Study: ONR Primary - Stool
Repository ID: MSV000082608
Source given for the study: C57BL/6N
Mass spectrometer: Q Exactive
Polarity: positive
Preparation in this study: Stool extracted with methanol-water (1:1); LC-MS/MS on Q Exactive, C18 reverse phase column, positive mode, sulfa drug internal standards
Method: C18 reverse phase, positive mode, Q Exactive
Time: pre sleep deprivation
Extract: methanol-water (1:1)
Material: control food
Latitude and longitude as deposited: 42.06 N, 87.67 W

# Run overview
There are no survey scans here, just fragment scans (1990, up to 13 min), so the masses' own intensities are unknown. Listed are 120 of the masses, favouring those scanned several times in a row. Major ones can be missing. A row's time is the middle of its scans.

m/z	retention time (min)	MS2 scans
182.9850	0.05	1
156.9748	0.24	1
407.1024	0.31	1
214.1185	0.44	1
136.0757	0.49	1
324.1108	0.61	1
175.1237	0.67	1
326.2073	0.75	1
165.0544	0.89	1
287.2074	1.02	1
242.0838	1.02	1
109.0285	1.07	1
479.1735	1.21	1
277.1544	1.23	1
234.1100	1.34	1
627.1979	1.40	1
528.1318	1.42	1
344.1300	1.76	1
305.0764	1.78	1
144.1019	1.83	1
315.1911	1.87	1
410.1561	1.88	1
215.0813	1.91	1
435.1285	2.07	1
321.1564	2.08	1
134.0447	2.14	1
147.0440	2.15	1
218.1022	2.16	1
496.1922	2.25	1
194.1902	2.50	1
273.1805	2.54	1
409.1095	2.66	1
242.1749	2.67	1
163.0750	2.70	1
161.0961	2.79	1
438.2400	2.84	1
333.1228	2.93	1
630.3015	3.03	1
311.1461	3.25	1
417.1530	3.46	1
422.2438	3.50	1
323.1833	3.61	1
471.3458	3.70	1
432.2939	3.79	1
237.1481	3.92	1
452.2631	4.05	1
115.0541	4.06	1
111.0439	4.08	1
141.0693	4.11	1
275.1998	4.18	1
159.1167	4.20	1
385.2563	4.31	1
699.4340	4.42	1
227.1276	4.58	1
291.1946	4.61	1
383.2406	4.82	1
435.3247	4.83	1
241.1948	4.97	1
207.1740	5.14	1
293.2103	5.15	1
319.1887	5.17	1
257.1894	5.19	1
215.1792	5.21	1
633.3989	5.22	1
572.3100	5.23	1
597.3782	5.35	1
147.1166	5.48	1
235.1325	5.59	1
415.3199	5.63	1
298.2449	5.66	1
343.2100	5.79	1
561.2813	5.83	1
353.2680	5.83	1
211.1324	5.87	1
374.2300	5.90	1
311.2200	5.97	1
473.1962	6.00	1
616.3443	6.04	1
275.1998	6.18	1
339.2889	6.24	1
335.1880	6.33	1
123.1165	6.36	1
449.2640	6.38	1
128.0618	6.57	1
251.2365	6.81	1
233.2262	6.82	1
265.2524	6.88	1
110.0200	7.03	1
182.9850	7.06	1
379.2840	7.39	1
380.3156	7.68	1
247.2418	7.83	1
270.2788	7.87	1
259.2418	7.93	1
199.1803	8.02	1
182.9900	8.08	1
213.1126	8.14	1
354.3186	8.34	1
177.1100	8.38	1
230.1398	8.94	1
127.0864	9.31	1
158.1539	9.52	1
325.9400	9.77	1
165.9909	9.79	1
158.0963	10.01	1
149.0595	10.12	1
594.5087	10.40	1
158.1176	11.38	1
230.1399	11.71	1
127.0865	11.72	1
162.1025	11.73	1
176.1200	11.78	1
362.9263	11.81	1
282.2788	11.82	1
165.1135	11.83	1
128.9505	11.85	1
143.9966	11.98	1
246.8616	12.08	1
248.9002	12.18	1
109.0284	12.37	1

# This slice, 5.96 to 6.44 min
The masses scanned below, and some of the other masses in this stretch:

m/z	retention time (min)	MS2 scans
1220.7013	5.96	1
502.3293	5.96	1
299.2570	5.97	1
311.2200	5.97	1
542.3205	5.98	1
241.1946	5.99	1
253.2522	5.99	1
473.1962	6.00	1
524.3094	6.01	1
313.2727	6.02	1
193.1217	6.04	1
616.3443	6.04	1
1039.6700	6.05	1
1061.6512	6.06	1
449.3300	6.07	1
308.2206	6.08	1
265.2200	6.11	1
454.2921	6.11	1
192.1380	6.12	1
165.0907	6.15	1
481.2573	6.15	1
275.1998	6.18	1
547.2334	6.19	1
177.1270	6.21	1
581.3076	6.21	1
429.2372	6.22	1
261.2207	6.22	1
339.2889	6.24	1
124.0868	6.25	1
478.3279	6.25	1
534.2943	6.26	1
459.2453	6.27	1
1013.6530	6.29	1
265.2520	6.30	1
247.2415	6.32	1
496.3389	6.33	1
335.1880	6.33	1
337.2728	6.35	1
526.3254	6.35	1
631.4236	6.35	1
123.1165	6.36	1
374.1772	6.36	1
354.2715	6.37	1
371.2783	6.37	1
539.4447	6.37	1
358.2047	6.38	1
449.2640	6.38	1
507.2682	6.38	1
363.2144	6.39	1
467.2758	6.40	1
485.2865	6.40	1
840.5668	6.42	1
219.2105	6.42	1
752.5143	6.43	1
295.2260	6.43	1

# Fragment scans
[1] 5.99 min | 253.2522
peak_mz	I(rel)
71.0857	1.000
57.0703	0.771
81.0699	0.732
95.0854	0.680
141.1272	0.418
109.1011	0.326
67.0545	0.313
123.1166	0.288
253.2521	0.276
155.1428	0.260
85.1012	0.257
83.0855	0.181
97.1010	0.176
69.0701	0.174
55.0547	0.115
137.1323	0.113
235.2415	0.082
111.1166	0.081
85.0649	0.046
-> Ion formula C17H33O+; adduct and structure open. Class: Fatty Acyls.
Assigned peaks: 253.2521 = C17H33O+ (precursor); 235.2415 = C17H31+; 155.1428 = C10H19O+; 141.1272 = C9H17O+; 137.1323 = C10H17+; 123.1166 = C9H15+; 111.1166 = C8H15+; 109.1011 = C8H13+; 97.1010 = C7H13+; 95.0854 = C7H11+; 85.1012 = C6H13+; 85.0649 = C5H9O+; 83.0855 = C6H11+; 81.0699 = C6H9+; 71.0857 = C5H11+; 69.0701 = C5H9+; 67.0545 = C5H7+; 57.0703 = C4H9+; 55.0547 = C4H7+

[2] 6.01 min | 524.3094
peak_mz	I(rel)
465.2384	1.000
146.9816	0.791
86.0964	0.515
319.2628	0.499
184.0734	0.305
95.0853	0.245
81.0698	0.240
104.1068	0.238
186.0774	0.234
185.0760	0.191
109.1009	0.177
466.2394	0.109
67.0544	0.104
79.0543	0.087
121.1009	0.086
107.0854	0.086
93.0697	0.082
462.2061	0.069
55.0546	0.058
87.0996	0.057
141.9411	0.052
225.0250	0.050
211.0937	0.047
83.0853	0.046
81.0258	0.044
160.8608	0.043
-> Tentative composition C26H48NNaO6P+. This ion alone may not settle the call.
Assigned peaks: 465.2384 = C23H39NaO6P+; 319.2628 = C21H35O2+; 146.9816 = C2H5NaO4P+; 121.1009 = C9H13+; 109.1009 = C8H13+; 107.0854 = C8H11+; 104.1068 = C5H14NO+; 95.0853 = C7H11+; 93.0697 = C7H9+; 86.0964 = C5H12N+; 83.0853 = C6H11+; 81.0698 = C6H9+; 79.0543 = C6H7+; 67.0544 = C5H7+; 55.0546 = C4H7+

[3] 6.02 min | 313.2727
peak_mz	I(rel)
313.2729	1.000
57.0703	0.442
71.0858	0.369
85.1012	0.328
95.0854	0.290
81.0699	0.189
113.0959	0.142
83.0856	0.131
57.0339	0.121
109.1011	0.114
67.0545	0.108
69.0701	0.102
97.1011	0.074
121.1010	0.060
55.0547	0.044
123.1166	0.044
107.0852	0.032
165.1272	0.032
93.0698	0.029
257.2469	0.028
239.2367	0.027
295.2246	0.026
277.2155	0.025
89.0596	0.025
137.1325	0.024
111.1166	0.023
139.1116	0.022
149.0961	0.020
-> Ion formula C19H37O3+; adduct and structure open.
Assigned peaks: 313.2729 = C19H37O3+ (precursor); 257.2469 = C16H33O2+; 239.2367 = C16H31O+; 165.1272 = C11H17O+; 149.0961 = C10H13O+; 139.1116 = C9H15O+; 137.1325 = C10H17+; 123.1166 = C9H15+; 121.1010 = C9H13+; 113.0959 = C7H13O+; 111.1166 = C8H15+; 109.1011 = C8H13+; 107.0852 = C8H11+; 97.1011 = C7H13+; 95.0854 = C7H11+; 93.0698 = C7H9+; 85.1012 = C6H13+; 83.0856 = C6H11+; 81.0699 = C6H9+; 71.0858 = C5H11+; 69.0701 = C5H9+; 67.0545 = C5H7+; 57.0703 = C4H9+; 57.0339 = C3H5O+; 55.0547 = C4H7+

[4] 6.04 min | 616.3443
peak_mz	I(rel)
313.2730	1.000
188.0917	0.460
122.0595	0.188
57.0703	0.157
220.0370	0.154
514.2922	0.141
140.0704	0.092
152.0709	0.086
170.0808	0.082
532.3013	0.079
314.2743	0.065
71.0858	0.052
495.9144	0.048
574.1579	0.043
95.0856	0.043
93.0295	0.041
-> C27H55NO12P+; most likely C27H54NO12P as [M+H]+. No structure assigned. Class: Glycerophospholipids.
Ranked candidates for C27H54NO12P [M+H]+: CCCCCCCCCCCCCCCC(=O)OCC(O)COP(=O)(O)OCCNCC1(O)OCC(O)C(O)C1O (0.41); CCCCCCCCCCCCCCCC(=O)OC(CO)COP(=O)(O)OCCNCC1(O)OCC(O)C(O)C1O (0.13); other (0.46)
Assigned peaks: 532.3013 = C26H47NO8P+; 514.2922 = C26H45NO7P+; 313.2730 = C19H37O3+; 220.0370 = C7H11NO5P+; 188.0917 = C8H14NO4+; 170.0808 = C8H12NO3+; 152.0709 = C8H10NO2+; 140.0704 = C7H10NO2+; 122.0595 = C7H8NO+; 95.0856 = C7H11+; 71.0858 = C5H11+; 57.0703 = C4H9+

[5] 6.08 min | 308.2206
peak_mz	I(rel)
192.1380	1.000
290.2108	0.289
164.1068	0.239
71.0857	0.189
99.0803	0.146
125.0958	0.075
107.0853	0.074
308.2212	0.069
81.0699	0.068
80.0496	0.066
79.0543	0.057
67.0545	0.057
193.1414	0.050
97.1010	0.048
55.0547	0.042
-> Ion formula C18H30NO3+; adduct and structure open.
Assigned peaks: 308.2212 = C18H30NO3+ (precursor); 290.2108 = C18H28NO2+; 192.1380 = C12H18NO+; 164.1068 = C10H14NO+; 125.0958 = C8H13O+; 107.0853 = C8H11+; 99.0803 = C6H11O+; 97.1010 = C7H13+; 81.0699 = C6H9+; 80.0496 = C5H6N+; 79.0543 = C6H7+; 71.0857 = C5H11+; 67.0545 = C5H7+; 55.0547 = C4H7+

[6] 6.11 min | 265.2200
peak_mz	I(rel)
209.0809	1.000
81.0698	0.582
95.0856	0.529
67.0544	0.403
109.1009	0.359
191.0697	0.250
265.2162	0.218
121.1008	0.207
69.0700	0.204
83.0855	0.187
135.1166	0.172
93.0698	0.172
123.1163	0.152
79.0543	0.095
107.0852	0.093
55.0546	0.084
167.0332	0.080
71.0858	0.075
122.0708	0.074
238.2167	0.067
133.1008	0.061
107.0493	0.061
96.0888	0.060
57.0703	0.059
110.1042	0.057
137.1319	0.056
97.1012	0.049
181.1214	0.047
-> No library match. No formula scored well. Low-mass fragments fit 57.0703 C4H9+, 55.0546 C4H7+.

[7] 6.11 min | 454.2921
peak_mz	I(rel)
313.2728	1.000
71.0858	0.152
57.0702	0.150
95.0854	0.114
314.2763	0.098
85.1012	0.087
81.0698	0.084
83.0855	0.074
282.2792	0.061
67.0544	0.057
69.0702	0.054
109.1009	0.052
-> LPE 16:0, C21H44NO7P, [M+H]+; lysophosphatidylethanolamine by its class-specific fragments.
Assigned peaks: 313.2728 = C19H37O3+; 282.2792 = C18H36NO+; 109.1009 = C8H13+; 95.0854 = C7H11+; 85.1012 = C6H13+; 83.0855 = C6H11+; 81.0698 = C6H9+; 71.0858 = C5H11+; 69.0702 = C5H9+; 67.0544 = C5H7+; 57.0702 = C4H9+

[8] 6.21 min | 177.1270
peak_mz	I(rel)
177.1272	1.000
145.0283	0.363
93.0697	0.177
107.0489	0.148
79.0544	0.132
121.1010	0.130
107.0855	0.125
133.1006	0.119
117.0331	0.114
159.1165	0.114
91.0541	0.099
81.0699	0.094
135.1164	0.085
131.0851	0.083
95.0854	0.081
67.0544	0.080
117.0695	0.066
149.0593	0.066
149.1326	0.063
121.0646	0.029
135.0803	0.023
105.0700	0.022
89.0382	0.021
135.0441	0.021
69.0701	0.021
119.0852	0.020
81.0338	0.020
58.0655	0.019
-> Ion formula C12H17O+; adduct and structure open.
Assigned peaks: 177.1272 = C12H17O+ (precursor); 159.1165 = C12H15+; 149.1326 = C11H17+; 135.1164 = C10H15+; 135.0803 = C9H11O+; 133.1006 = C10H13+; 131.0851 = C10H11+; 121.1010 = C9H13+; 121.0646 = C8H9O+; 119.0852 = C9H11+; 117.0695 = C9H9+; 107.0855 = C8H11+; 107.0489 = C7H7O+; 105.0700 = C8H9+; 95.0854 = C7H11+; 93.0697 = C7H9+; 91.0541 = C7H7+; 89.0382 = C7H5+; 81.0699 = C6H9+; 81.0338 = C5H5O+; 79.0544 = C6H7+; 69.0701 = C5H9+; 67.0544 = C5H7+

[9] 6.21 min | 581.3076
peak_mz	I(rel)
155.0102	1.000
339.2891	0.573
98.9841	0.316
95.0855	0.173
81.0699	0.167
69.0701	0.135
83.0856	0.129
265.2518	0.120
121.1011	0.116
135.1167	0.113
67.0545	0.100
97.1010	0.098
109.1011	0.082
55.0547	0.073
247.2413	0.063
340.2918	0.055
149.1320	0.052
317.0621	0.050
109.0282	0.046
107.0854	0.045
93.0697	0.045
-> Tentatively the lipid LPI 18:1 (C27H51O12P, [M+H-H2O]+).
Assigned peaks: 339.2891 = C21H39O3+; 317.0621 = C9H18O10P+; 265.2518 = C18H33O+; 247.2413 = C18H31+; 155.0102 = C3H8O5P+; 149.1320 = C11H17+; 135.1167 = C10H15+; 121.1011 = C9H13+; 109.1011 = C8H13+; 109.0282 = C6H5O2+; 107.0854 = C8H11+; 98.9841 = H4O4P+; 97.1010 = C7H13+; 95.0855 = C7H11+; 93.0697 = C7H9+; 83.0856 = C6H11+; 81.0699 = C6H9+; 69.0701 = C5H9+; 67.0545 = C5H7+; 55.0547 = C4H7+

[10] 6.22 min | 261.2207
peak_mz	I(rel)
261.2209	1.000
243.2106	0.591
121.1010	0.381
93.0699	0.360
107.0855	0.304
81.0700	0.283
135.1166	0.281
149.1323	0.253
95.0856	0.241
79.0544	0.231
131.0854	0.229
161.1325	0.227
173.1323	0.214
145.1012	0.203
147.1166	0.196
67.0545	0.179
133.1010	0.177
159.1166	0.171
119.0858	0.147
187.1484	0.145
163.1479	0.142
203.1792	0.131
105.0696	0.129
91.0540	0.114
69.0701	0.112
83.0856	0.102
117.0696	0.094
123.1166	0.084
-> Tentatively the lipid FA 18:3 (C18H30O2, [M+H-H2O]+).
Assigned peaks: 261.2209 = C18H29O+ (precursor); 243.2106 = C18H27+; 203.1792 = C15H23+; 187.1484 = C14H19+; 173.1323 = C13H17+; 163.1479 = C12H19+; 161.1325 = C12H17+; 159.1166 = C12H15+; 149.1323 = C11H17+; 147.1166 = C11H15+; 145.1012 = C11H13+; 135.1166 = C10H15+; 133.1010 = C10H13+; 131.0854 = C10H11+; 123.1166 = C9H15+; 121.1010 = C9H13+; 119.0858 = C9H11+; 117.0696 = C9H9+; 107.0855 = C8H11+; 105.0696 = C8H9+; 95.0856 = C7H11+; 93.0699 = C7H9+; 91.0540 = C7H7+; 83.0856 = C6H11+; 81.0700 = C6H9+; 79.0544 = C6H7+; 69.0701 = C5H9+; 67.0545 = C5H7+

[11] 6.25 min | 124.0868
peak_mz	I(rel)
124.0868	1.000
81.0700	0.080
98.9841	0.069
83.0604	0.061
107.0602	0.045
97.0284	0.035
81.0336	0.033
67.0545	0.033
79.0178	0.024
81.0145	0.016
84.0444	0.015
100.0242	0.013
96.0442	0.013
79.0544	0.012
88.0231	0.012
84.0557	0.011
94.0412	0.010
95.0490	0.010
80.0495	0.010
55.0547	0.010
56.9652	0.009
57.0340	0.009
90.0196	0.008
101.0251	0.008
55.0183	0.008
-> Ion formula C6H10N3+; adduct and structure open.

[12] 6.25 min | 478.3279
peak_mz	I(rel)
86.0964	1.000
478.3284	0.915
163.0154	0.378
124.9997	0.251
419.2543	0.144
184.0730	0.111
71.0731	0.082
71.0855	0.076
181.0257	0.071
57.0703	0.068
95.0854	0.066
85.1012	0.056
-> Probably LPC 16:0, C24H50NO7P, as [M+H-H2O]+.
Assigned peaks: 478.3284 = C24H49NO6P+ (precursor); 419.2543 = C21H40O6P+; 184.0730 = C5H15NO4P+; 181.0257 = C5H10O5P+; 163.0154 = C5H8O4P+; 124.9997 = C2H6O4P+; 95.0854 = C7H11+; 86.0964 = C5H12N+; 85.1012 = C6H13+; 71.0855 = C5H11+; 57.0703 = C4H9+

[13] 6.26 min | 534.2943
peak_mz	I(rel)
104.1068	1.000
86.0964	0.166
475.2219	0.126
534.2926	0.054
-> Probably LPC 16:0, C24H50NO7P, as [M+K]+.
Assigned peaks: 534.2926 = C24H50KNO7P+ (precursor); 475.2219 = C21H41KO7P+; 104.1068 = C5H14NO+; 86.0964 = C5H12N+

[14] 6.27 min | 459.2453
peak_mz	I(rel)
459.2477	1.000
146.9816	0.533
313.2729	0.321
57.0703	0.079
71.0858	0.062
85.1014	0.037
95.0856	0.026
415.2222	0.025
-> Tentative composition C21H41NaO7P+. Class: Glycerophospholipids.
Ranked candidates for C21H41O7P [M+Na]+: CCCCCCCCCCCCCCCC(=O)OCC(O)COP1(=O)OCCO1 (in silico) (0.12); other (0.88)
Assigned peaks: 459.2477 = C21H41NaO7P+ (precursor); 313.2729 = C19H37O3+; 146.9816 = C2H5NaO4P+; 95.0856 = C7H11+; 85.1014 = C6H13+; 71.0858 = C5H11+; 57.0703 = C4H9+

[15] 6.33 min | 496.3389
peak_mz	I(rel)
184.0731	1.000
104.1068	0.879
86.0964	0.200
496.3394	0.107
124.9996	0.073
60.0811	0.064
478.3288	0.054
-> Appears at about the same time as scan 12, and together they fit one molecule, C24H50NO7P, as [M+H-H2O]+ there and [M+H]+ here. Level 3: LPC 16:0 | C24H50NO7P | [M+H]+.
Assigned peaks: 496.3394 = C24H51NO7P+ (precursor); 478.3288 = C24H49NO6P+; 184.0731 = C5H15NO4P+; 124.9996 = C2H6O4P+; 104.1068 = C5H14NO+; 86.0964 = C5H12N+; 60.0811 = C3H10N+

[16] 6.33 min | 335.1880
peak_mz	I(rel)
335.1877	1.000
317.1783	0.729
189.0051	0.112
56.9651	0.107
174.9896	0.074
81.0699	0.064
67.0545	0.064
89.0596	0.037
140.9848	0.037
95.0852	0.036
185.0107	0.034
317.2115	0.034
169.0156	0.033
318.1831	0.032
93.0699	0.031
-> C19H28ClN2O+; most likely C19H27ClN2O as [M+H]+. No structure assigned. This scan alone may not settle the call.
Assigned peaks: 335.1877 = C19H28ClN2O+ (precursor); 317.1783 = C19H26ClN2+; 169.0156 = C7H6ClN2O+; 140.9848 = C5H2ClN2O+; 95.0852 = C7H11+; 93.0699 = C7H9+; 81.0699 = C6H9+; 67.0545 = C5H7+

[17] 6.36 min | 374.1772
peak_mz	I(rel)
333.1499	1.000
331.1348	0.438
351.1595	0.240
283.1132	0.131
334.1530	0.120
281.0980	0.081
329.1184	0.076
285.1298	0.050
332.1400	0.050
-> Likely metal adduct ion.

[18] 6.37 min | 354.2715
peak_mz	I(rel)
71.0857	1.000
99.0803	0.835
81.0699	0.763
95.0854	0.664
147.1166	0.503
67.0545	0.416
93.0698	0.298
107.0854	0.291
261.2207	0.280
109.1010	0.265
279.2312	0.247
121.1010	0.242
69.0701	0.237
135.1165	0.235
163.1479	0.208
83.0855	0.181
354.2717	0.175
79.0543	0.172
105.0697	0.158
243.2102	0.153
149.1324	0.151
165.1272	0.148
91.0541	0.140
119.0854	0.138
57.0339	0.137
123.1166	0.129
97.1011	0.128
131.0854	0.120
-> Tentative composition C21H37O4+. The selected precursor is its M+1 isotope peak.

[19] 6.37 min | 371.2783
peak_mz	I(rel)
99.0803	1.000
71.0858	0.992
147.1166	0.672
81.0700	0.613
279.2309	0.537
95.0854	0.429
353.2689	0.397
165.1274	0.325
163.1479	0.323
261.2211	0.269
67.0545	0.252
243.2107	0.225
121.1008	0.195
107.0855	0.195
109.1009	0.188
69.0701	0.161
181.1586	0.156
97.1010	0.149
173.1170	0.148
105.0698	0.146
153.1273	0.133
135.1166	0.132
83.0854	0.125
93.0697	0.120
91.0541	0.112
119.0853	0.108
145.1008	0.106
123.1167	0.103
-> Probably MG 18:2;O, C21H38O5, as [M+H]+.
Assigned peaks: 353.2689 = C21H37O4+; 279.2309 = C18H31O2+; 261.2211 = C18H29O+; 243.2107 = C18H27+; 181.1586 = C12H21O+; 173.1170 = C9H17O3+; 165.1274 = C11H17O+; 163.1479 = C12H19+; 153.1273 = C10H17O+; 147.1166 = C11H15+; 145.1008 = C11H13+; 135.1166 = C10H15+; 123.1167 = C9H15+; 121.1008 = C9H13+; 119.0853 = C9H11+; 109.1009 = C8H13+; 107.0855 = C8H11+; 105.0698 = C8H9+; 99.0803 = C6H11O+; 97.1010 = C7H13+; 95.0854 = C7H11+; 93.0697 = C7H9+; 91.0541 = C7H7+; 83.0854 = C6H11+; 81.0700 = C6H9+; 71.0858 = C5H11+; 69.0701 = C5H9+; 67.0545 = C5H7+

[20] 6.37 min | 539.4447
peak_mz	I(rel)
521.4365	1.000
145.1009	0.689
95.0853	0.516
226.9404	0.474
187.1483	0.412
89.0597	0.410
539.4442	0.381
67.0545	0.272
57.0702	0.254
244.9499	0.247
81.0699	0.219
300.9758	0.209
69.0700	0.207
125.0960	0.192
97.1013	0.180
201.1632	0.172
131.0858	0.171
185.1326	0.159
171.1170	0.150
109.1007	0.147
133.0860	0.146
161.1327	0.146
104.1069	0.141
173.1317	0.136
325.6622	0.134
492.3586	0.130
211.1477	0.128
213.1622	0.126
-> Tentative composition C36H59O3+.
Assigned peaks: 539.4442 = C36H59O3+ (precursor); 521.4365 = C36H57O2+; 211.1477 = C16H19+; 201.1632 = C15H21+; 187.1483 = C14H19+; 185.1326 = C14H17+; 173.1317 = C13H17+; 171.1170 = C13H15+; 161.1327 = C12H17+; 145.1009 = C11H13+; 131.0858 = C10H11+; 125.0960 = C8H13O+; 109.1007 = C8H13+; 97.1013 = C7H13+; 95.0853 = C7H11+; 81.0699 = C6H9+; 69.0700 = C5H9+; 67.0545 = C5H7+; 57.0702 = C4H9+

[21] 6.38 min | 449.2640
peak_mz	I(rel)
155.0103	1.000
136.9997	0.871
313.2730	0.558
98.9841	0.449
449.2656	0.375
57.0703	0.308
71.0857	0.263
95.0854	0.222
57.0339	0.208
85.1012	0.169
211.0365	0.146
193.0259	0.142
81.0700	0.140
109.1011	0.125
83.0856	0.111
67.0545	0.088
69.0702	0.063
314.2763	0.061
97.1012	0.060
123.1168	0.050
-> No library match. No formula scored well. Low-mass fragments fit 123.1168 C9H15+, 109.1011 C8H13+, 97.1012 C7H13+, 95.0854 C7H11+, 85.1012 C6H13+, 83.0856 C6H11+, 81.0700 C6H9+, 71.0857 C5H11+, 69.0702 C5H9+, 67.0545 C5H7+, 57.0703 C4H9+, 57.0339 C3H5O+.

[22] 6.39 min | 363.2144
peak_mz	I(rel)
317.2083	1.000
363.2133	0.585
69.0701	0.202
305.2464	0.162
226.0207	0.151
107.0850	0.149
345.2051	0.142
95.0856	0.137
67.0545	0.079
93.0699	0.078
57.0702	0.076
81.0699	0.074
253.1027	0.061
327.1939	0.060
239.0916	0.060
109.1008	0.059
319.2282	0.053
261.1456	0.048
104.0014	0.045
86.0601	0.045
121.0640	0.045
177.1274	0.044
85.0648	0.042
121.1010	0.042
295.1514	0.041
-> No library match. Ranked ion formulas (unconfirmed): C19H32NaO5+, score 0.13. Losses from the precursor: H2O to 345.2051, CH2O2 to 317.2083. Low-mass fragments fit 109.1008 C8H13+, 107.0850 C8H11+, 95.0856 C7H11+, 93.0699 C7H9+, 81.0699 C6H9+, 69.0701 C5H9+, 67.0545 C5H7+, 57.0702 C4H9+.

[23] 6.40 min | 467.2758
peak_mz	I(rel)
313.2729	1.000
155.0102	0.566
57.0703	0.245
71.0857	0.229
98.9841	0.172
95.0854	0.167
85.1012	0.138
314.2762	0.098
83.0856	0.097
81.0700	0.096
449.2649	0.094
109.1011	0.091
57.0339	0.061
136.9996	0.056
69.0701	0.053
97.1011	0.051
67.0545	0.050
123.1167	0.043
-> Tentative composition C22H44O8P+. Class: Glycerophospholipids.
Assigned peaks: 449.2649 = C22H42O7P+; 313.2729 = C19H37O3+; 155.0102 = C3H8O5P+; 136.9996 = C3H6O4P+; 123.1167 = C9H15+; 109.1011 = C8H13+; 98.9841 = H4O4P+; 97.1011 = C7H13+; 95.0854 = C7H11+; 85.1012 = C6H13+; 83.0856 = C6H11+; 81.0700 = C6H9+; 71.0857 = C5H11+; 69.0701 = C5H9+; 67.0545 = C5H7+; 57.0703 = C4H9+; 57.0339 = C3H5O+

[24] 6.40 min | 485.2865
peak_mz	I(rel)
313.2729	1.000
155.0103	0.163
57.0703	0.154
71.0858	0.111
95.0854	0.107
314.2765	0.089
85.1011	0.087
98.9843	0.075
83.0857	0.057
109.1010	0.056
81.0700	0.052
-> [M+H]+ of C22H45O9P. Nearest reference: LPG 16:0; the fit is partial.
Assigned peaks: 313.2729 = C19H37O3+; 155.0103 = C3H8O5P+; 109.1010 = C8H13+

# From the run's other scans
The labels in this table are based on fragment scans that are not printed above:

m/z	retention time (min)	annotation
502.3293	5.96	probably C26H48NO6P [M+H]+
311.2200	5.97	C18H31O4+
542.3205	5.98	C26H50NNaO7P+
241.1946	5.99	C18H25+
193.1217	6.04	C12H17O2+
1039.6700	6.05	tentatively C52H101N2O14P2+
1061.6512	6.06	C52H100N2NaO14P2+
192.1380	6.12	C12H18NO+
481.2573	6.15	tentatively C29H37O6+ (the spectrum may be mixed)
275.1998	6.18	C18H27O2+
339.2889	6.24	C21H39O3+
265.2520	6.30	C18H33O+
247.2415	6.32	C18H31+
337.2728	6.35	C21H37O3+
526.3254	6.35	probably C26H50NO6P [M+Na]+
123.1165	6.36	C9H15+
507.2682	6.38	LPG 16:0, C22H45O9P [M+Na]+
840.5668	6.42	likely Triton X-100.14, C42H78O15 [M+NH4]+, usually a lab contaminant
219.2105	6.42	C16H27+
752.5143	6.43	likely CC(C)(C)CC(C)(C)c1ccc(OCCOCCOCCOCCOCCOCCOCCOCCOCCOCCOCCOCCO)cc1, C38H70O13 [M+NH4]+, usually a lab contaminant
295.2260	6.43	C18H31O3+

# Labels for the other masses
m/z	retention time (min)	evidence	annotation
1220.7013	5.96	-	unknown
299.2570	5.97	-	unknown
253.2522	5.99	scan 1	C17H33O+
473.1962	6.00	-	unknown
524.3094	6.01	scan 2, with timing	probably [M+Na]+ of the molecule that gives 502.3293 (C26H48NO6P)
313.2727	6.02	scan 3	C19H37O3+
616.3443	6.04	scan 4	probably C27H54NO12P [M+H]+
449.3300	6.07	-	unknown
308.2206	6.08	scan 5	C18H30NO3+
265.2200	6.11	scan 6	unknown
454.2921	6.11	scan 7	LPE 16:0, C21H44NO7P [M+H]+
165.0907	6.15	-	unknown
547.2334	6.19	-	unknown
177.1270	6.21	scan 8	C12H17O+
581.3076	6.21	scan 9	tentatively LPI 18:1, C27H51O12P [M+H-H2O]+
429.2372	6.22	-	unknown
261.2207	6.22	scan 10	tentatively FA 18:3, C18H30O2 [M+H-H2O]+
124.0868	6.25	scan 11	probably C6H10N3+
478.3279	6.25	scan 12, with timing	probably [M+H-H2O]+ of the molecule that gives 496.3389 (LPC 16:0)
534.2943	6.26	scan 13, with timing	probably [M+K]+ of the molecule that gives 496.3389 (LPC 16:0)
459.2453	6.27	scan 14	tentatively C21H41NaO7P+
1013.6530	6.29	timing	probably [2M+Na]+ of the molecule that gives 496.3389 (LPC 16:0)
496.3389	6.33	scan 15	LPC 16:0, C24H50NO7P [M+H]+
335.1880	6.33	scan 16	probably C19H27ClN2O [M+H]+
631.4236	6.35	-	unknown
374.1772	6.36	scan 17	probably a metal adduct ion
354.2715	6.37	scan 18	perhaps an isotope peak of C21H37O4+
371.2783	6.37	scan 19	likely MG 18:2;O, C21H38O5 [M+H]+
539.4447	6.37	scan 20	tentatively C36H59O3+
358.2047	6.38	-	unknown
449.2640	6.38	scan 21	unknown
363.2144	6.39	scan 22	unknown
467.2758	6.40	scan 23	tentatively C22H44O8P+
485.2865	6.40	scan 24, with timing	probably [M+H]+ of the molecule that gives 507.2682 (LPG 16:0)

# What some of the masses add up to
- At 5.96 min, 2 masses probably come from one molecule, C26H48NO6P: 502.3293 [M+H]+ and 524.3094 [M+Na]+.
- At 6.33 min, 4 masses probably come from one molecule, LPC 16:0 (C24H50NO7P): 496.3389 [M+H]+, 534.2943 [M+K]+, 478.3279 [M+H-H2O]+ and 1013.6530 [2M+Na]+.
- At 6.38 min, 2 masses probably come from one molecule, LPG 16:0 (C22H45O9P): 507.2682 [M+Na]+ and 485.2865 [M+H]+.